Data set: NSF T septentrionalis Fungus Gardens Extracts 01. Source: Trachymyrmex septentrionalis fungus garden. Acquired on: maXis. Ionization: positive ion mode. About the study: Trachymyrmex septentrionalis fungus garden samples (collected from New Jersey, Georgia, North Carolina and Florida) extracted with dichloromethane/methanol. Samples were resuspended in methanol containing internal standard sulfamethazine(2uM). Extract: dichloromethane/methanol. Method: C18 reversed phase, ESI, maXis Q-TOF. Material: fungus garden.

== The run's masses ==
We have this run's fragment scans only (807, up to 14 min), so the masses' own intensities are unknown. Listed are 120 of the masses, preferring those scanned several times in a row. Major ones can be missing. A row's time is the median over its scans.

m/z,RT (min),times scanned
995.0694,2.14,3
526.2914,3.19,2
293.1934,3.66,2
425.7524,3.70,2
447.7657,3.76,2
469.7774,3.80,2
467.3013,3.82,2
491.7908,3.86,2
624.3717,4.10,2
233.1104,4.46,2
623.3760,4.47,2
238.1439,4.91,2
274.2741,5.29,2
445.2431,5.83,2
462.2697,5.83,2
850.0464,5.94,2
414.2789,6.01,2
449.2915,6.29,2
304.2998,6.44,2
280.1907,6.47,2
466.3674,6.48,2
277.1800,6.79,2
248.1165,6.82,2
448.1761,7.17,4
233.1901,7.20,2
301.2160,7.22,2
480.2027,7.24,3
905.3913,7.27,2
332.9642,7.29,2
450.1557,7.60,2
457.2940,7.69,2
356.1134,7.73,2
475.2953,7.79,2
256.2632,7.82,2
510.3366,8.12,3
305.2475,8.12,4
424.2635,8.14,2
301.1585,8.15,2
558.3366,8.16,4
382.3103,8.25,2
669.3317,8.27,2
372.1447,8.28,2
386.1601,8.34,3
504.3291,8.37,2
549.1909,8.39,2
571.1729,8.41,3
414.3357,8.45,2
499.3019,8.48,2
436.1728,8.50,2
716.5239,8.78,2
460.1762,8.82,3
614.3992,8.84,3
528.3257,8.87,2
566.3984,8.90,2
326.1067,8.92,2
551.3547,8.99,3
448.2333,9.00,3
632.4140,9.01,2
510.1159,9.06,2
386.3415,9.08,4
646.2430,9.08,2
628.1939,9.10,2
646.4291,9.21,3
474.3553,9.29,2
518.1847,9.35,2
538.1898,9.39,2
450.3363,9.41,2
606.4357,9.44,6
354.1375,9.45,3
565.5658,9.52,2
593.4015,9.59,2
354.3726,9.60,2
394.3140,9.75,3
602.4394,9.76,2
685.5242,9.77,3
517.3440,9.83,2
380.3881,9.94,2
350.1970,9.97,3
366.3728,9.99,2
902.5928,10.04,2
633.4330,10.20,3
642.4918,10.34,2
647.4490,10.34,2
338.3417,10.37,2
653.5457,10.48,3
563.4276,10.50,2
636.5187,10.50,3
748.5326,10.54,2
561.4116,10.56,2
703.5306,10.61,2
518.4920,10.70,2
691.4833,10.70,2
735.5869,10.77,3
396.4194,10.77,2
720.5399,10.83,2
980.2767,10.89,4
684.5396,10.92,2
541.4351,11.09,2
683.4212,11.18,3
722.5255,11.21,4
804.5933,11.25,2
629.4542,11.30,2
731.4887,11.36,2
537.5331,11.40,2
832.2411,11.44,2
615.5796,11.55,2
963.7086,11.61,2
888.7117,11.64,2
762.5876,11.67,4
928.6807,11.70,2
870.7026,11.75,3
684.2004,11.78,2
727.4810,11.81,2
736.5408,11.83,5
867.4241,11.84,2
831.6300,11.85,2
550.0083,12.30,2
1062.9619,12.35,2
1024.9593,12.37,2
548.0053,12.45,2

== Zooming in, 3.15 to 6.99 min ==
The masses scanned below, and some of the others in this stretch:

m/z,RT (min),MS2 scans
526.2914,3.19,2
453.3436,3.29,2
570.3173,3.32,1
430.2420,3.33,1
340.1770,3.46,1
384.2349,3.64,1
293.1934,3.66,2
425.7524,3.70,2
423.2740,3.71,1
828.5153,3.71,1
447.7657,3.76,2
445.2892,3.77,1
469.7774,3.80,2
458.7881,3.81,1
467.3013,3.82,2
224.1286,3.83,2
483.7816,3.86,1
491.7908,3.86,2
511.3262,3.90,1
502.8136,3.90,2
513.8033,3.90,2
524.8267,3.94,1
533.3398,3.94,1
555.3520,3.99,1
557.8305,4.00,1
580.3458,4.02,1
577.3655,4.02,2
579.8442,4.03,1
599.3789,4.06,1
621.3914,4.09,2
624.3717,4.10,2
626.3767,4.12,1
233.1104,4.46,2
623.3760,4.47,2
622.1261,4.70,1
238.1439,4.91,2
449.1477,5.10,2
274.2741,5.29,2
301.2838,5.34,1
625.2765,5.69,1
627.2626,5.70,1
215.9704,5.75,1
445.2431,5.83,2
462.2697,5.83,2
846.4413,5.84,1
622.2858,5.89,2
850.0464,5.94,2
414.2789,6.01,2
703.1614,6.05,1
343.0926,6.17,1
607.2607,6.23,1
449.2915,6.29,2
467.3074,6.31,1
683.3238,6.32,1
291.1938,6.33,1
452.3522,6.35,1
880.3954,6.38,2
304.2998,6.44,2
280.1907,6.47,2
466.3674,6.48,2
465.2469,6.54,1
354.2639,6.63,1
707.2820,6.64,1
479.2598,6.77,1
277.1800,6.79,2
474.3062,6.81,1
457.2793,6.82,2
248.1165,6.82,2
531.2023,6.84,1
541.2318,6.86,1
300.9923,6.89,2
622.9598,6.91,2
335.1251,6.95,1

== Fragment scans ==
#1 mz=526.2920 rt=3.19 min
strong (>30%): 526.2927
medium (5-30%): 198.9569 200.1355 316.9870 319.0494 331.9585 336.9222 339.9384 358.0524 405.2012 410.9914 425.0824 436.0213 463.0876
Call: Ion formula probably C30H36N7O2+.

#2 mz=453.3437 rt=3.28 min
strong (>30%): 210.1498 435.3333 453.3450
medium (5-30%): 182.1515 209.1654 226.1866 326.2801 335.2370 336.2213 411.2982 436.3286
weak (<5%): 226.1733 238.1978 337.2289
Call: Ion formula C24H45N4O4+; adduct and structure open. This scan alone may not settle the call.

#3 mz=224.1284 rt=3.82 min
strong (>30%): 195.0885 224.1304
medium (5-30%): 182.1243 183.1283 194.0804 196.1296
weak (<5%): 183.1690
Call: Tentative formulas, best first: C12H18NO3+ 0.34.

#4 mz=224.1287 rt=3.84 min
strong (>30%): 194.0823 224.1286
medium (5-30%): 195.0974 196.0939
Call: Ion formula probably C12H18NO3+. This scan alone may not settle the call.

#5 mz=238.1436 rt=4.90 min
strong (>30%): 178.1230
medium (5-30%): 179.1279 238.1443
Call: Likely formula C13H19NO3 ([M+H]+, ion C13H20NO3+). This scan alone may not settle the call. (p = 0.83).
Fragment ions: 238.1443: C13H20NO3+ (precursor); 178.1230: C11H16NO+

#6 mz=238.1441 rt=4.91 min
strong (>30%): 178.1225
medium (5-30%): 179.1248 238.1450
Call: Ion formula probably C13H20NO3+. (p = 0.57).
Fragment ions: 238.1450: C13H20NO3+ (precursor); 178.1225: C11H16NO+

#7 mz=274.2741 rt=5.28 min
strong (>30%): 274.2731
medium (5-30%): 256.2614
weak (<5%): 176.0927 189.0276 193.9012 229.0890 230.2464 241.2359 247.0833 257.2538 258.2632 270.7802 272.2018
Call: Ion formula probably C16H36NO2+.

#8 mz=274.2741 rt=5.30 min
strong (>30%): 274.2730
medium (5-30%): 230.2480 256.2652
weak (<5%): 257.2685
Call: Ion formula C16H36NO2+; adduct and structure open. This scan alone may not settle the call.

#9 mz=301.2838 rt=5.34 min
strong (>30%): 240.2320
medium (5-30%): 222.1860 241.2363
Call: [M+H]+ of C17H36N2O2; a weak lead is lauramidopropyl dimethylamine oxide, CCCCCCCCCCCC(=O)NCCC[N+](C)(C)[O-] or something close to it. This scan alone may not settle the call. (p = 0.57).
Fragment ions: 240.2320: C15H30NO+

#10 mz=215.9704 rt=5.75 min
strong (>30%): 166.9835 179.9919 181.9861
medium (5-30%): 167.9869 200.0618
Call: Ion formula C8H7ClNS2+; adduct and structure open. This scan alone may not settle the call.

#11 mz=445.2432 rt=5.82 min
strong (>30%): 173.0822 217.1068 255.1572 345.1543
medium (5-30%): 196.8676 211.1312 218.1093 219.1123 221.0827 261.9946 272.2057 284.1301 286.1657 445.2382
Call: Ion formula probably C22H37O9+. This ion alone may not settle the call.

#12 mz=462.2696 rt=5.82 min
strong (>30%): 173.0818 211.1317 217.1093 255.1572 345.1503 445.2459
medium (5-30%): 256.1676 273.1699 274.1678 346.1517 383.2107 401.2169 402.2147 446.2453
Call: No annotation.

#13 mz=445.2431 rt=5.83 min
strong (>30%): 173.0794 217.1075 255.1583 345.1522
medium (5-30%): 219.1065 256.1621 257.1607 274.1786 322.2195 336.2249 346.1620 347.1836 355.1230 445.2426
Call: Ion formula probably C22H37O9+. This ion alone may not settle the call.

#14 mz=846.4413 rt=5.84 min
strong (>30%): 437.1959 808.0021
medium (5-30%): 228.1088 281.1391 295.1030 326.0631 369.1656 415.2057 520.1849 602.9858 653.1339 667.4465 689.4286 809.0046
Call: Ion formula probably C48H64NO12+. This ion alone may not settle the call. Some main peaks are unassigned, so the spectrum may be mixed.

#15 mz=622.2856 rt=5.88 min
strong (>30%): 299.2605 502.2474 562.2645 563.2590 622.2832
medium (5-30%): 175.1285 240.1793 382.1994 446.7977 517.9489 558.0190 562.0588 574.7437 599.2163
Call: Ion formula probably C29H45NNaO12+. This scan alone may not settle the call.

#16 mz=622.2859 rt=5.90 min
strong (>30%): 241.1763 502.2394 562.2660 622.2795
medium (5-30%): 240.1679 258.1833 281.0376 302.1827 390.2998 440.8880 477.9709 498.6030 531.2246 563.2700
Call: Ion formula probably C29H45NNaO12+. This scan alone may not settle the call. (p = 0.69).
Fragment ions: 622.2795: C29H45NNaO12+ (precursor); 562.2660: C29H40NO10+; 502.2394: C25H37NNaO8+; 390.2998: C24H40NO3+; 258.1833: C15H25NNaO+; 241.1763: C12H26NaO3+

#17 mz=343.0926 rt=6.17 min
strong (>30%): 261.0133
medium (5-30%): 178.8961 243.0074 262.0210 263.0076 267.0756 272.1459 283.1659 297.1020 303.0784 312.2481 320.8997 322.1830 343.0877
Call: Tentative formulas, best first: C17H15N2O6+ 0.45.

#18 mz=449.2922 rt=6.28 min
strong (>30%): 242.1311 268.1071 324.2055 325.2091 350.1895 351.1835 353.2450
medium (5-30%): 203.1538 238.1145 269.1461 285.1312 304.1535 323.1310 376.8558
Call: Ion formula C27H37N4O2+; adduct and structure open. This scan alone may not settle the call.

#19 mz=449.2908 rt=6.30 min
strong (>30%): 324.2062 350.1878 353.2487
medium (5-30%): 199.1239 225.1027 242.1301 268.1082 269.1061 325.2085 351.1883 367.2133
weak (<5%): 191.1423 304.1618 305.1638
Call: Tentatively O=C(Nc1ccc(Cc2ccc(NC(=O)NC3CCCCC3)cc2)cc1)NC1CCCCC1 (C27H36N4O2, [M+H]+). (p = 0.56).
Fragment ions: 367.2133: C21H27N4O2+; 353.2487: C24H33O2+; 324.2062: C20H26N3O+; 305.1638: C20H21N2O+; 268.1082: C15H14N3O2+; 242.1301: C16H18O2+•; 225.1027: C14H13N2O+; 191.1423: C13H19O+
Ranked candidates for C27H36N4O2 [M+H]+: O=C(Nc1ccc(Cc2ccc(NC(=O)NC3CCCCC3)cc2)cc1)NC1CCCCC1 0.56; other 0.44

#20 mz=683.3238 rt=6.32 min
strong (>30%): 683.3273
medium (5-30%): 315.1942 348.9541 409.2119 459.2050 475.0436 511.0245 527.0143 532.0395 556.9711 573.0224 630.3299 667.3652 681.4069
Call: Ion formula probably C32H52NaO14+.

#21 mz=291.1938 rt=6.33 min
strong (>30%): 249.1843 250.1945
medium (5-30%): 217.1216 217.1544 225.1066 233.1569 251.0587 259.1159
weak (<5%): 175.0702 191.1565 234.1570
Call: Ion formula probably C18H27O3+. This scan alone may not settle the call. (p = 0.88).
Fragment ions: 249.1843: C16H25O2+; 217.1216: C14H17O2+
Ranked candidates for C18H26O3 [M+H]+: Inocoterone acetate, CCC1=C2CCC3(C)C(OC(C)=O)CCC3C2CCC1=O 0.10; other 0.90

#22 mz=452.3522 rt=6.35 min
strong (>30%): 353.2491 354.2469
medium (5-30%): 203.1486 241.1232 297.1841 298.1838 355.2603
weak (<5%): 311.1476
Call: Ion formula probably C30H46NO2+. This scan alone may not settle the call.

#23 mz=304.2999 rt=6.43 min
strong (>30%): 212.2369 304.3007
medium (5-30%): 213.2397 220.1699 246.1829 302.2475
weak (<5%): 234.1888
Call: [M]+ of C21H38N; a weak lead is Benzododecinium, CCCCCCCCCCCC[N+](C)(C)Cc1ccccc1 or something close to it. (p = 0.70). Likely class: Benzene and substituted derivatives.
Fragment ions: 304.3007: C21H38N+ (precursor); 212.2369: C14H30N+

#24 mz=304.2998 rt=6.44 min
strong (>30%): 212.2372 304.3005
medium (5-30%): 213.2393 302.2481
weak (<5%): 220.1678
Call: Ion formula C21H38N+; adduct and structure open. This scan alone may not settle the call. (p = 0.94).
Fragment ions: 304.3005: C21H38N+ (precursor); 212.2372: C14H30N+

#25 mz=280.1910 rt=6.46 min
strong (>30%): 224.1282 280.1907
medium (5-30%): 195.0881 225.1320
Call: Likely formula C16H25NO3 ([M+H]+, ion C16H26NO3+). This scan alone may not settle the call. (p = 0.70).
Fragment ions: 280.1907: C16H26NO3+ (precursor); 224.1282: C12H18NO3+; 195.0881: C10H13NO3+•

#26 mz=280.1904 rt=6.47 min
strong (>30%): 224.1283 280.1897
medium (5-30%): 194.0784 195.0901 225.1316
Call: Likely formula C16H25NO3 ([M+H]+, ion C16H26NO3+). This scan alone may not settle the call. (p = 0.72).
Fragment ions: 280.1897: C16H26NO3+ (precursor); 224.1283: C12H18NO3+

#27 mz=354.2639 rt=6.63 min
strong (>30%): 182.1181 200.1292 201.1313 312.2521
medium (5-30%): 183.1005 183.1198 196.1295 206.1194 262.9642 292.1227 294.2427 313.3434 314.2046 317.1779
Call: Ion formula probably C20H36NO4+. This scan alone may not settle the call.

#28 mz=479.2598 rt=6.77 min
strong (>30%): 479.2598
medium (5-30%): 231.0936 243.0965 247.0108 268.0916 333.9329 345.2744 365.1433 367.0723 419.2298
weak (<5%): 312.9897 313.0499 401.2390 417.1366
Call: Ion formula probably C24H40NaO8+. This ion alone may not settle the call.

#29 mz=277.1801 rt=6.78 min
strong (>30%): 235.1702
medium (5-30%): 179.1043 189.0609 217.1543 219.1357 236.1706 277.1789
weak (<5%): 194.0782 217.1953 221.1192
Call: Ion formula probably C17H25O3+. This scan alone may not settle the call. (p = 0.90).
Fragment ions: 277.1789: C17H25O3+ (precursor); 235.1702: C15H23O2+
Ranked candidates for C17H24O3 [M+H]+: 4-(2,6-dimethoxy-4-pentylphenyl)but-3-en-2-one, CCCCCc1cc(OC)c(C=CC(C)=O)c(OC)c1 0.13; C=C(C)COc1cc(C)c(OC(C)=O)c(C(C)(C)C)c1 0.03; other 0.84

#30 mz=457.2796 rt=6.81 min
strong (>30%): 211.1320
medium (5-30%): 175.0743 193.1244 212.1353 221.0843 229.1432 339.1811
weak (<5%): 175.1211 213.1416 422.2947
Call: Ion formula C24H41O8+; adduct and structure open. This scan alone may not settle the call. (p = 0.93).
Fragment ions: 339.1811: C18H27O6+; 229.1432: C12H21O4+; 211.1320: C12H19O3+; 175.0743: C11H11O2+

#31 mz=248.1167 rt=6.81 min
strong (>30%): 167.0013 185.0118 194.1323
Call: Ion formula probably C10H19ClN3O2+. This scan alone may not settle the call. Some main peaks are unassigned, so the spectrum may be mixed.

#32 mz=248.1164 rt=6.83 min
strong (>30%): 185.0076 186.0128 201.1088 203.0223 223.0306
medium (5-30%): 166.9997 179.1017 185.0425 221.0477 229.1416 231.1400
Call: Ion formula probably C10H19ClN3O2+. This scan alone may not settle the call. Some main peaks are unassigned, so the spectrum may be mixed.

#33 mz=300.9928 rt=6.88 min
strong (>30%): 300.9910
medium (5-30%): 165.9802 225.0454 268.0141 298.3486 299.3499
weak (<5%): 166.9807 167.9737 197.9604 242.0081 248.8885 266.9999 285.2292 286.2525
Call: Ion formula C14H9N2S3+; adduct and structure open. This scan alone may not settle the call.

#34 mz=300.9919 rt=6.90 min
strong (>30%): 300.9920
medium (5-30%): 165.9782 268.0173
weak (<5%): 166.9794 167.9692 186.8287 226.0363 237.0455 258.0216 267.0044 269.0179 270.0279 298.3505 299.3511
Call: Ion formula C14H9N2S3+; adduct and structure open. This scan alone may not settle the call.

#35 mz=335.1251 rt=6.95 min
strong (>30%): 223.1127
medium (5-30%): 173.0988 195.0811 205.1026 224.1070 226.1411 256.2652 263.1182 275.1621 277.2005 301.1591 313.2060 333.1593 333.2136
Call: Ion formula probably C19H20NaO4+. May be an in-source fragment.

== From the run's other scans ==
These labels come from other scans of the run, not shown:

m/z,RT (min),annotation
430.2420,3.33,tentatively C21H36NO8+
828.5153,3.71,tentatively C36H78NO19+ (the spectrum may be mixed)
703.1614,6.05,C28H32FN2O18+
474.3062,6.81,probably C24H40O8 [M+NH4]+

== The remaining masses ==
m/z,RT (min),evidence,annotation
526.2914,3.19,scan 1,tentatively C30H36N7O2+
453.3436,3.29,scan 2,probably C24H45N4O4+
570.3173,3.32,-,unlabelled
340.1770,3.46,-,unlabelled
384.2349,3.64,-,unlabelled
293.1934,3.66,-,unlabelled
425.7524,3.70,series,"probably an ethoxylated polymer, one of a series 44.026 Da apart in neutral mass"
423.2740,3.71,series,"probably an ethoxylated polymer, one of a series 44.026 Da apart in neutral mass"
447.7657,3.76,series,"probably an ethoxylated polymer, one of a series 44.026 Da apart in neutral mass"
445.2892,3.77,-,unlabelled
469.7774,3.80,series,"probably an ethoxylated polymer, one of a series 44.026 Da apart in neutral mass"
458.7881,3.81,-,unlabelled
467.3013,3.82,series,"probably an ethoxylated polymer, one of a series 44.026 Da apart in neutral mass"
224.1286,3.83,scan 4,tentatively C12H18NO3+
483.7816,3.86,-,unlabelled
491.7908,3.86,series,"probably an ethoxylated polymer, one of a series 44.026 Da apart in neutral mass"
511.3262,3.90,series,"probably an ethoxylated polymer, one of a series 44.026 Da apart in neutral mass"
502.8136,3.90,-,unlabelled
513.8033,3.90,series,"probably an ethoxylated polymer, one of a series 44.026 Da apart in neutral mass"
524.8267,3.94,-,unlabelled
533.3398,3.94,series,"probably an ethoxylated polymer, one of a series 44.026 Da apart in neutral mass"
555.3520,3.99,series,"probably an ethoxylated polymer, one of a series 44.026 Da apart in neutral mass"
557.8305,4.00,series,"probably an ethoxylated polymer, one of a series 44.026 Da apart in neutral mass"
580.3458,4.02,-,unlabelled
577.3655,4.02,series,"probably an ethoxylated polymer, one of a series 44.026 Da apart in neutral mass"
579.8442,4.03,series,"probably an ethoxylated polymer, one of a series 44.026 Da apart in neutral mass"
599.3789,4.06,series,"probably an ethoxylated polymer, one of a series 44.026 Da apart in neutral mass"
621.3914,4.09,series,"probably an ethoxylated polymer, one of a series 44.026 Da apart in neutral mass"
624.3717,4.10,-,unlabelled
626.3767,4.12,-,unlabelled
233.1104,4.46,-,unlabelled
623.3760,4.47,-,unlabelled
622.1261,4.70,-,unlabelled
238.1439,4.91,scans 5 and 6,probably C13H19NO3 [M+H]+
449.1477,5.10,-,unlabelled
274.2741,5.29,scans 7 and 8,tentatively C16H36NO2+
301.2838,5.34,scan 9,"tentatively lauramidopropyl dimethylamine oxide or an isomer, C17H36N2O2 [M+H]+, usually a lab contaminant"
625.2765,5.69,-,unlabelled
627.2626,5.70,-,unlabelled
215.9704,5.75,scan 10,probably C8H7ClNS2+
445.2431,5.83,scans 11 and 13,tentatively C22H37O9+
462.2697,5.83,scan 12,unlabelled
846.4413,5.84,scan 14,tentatively C48H64NO12+ (the spectrum may be mixed)
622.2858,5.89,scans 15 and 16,tentatively C29H45NNaO12+
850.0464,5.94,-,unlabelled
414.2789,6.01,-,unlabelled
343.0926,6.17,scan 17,unlabelled
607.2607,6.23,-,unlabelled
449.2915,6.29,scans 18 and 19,"tentatively O=C(Nc1ccc(Cc2ccc(NC(=O)NC3CCCCC3)cc2)cc1)NC1CCCCC1, C27H36N4O2 [M+H]+, usually a lab contaminant"
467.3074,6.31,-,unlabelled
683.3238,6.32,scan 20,tentatively C32H52NaO14+
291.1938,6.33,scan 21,tentatively C18H27O3+
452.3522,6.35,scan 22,tentatively C30H46NO2+
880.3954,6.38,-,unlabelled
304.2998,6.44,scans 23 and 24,"tentatively Benzododecinium or an isomer, C21H38N [M]+, usually a lab contaminant"
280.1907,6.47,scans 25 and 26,probably C16H25NO3 [M+H]+
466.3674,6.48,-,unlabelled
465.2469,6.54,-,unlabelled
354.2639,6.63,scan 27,tentatively C20H36NO4+
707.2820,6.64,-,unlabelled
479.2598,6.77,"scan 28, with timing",probably [M+Na]+ of the molecule that gives 474.3062 (C24H40O8)
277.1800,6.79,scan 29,tentatively C17H25O3+
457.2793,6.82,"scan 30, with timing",probably [M+H]+ of the molecule that gives 474.3062 (C24H40O8)
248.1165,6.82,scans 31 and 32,tentatively C10H19ClN3O2+ (the spectrum may be mixed)
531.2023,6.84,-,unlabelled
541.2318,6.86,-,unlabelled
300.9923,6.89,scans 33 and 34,probably C14H9N2S3+
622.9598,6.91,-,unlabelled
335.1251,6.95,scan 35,tentatively C19H20NaO4+

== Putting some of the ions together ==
- At 6.81 min, 3 masses probably come from one molecule, C24H40O8: 474.3062 [M+NH4]+, 457.2793 [M+H]+ and 479.2598 [M+Na]+.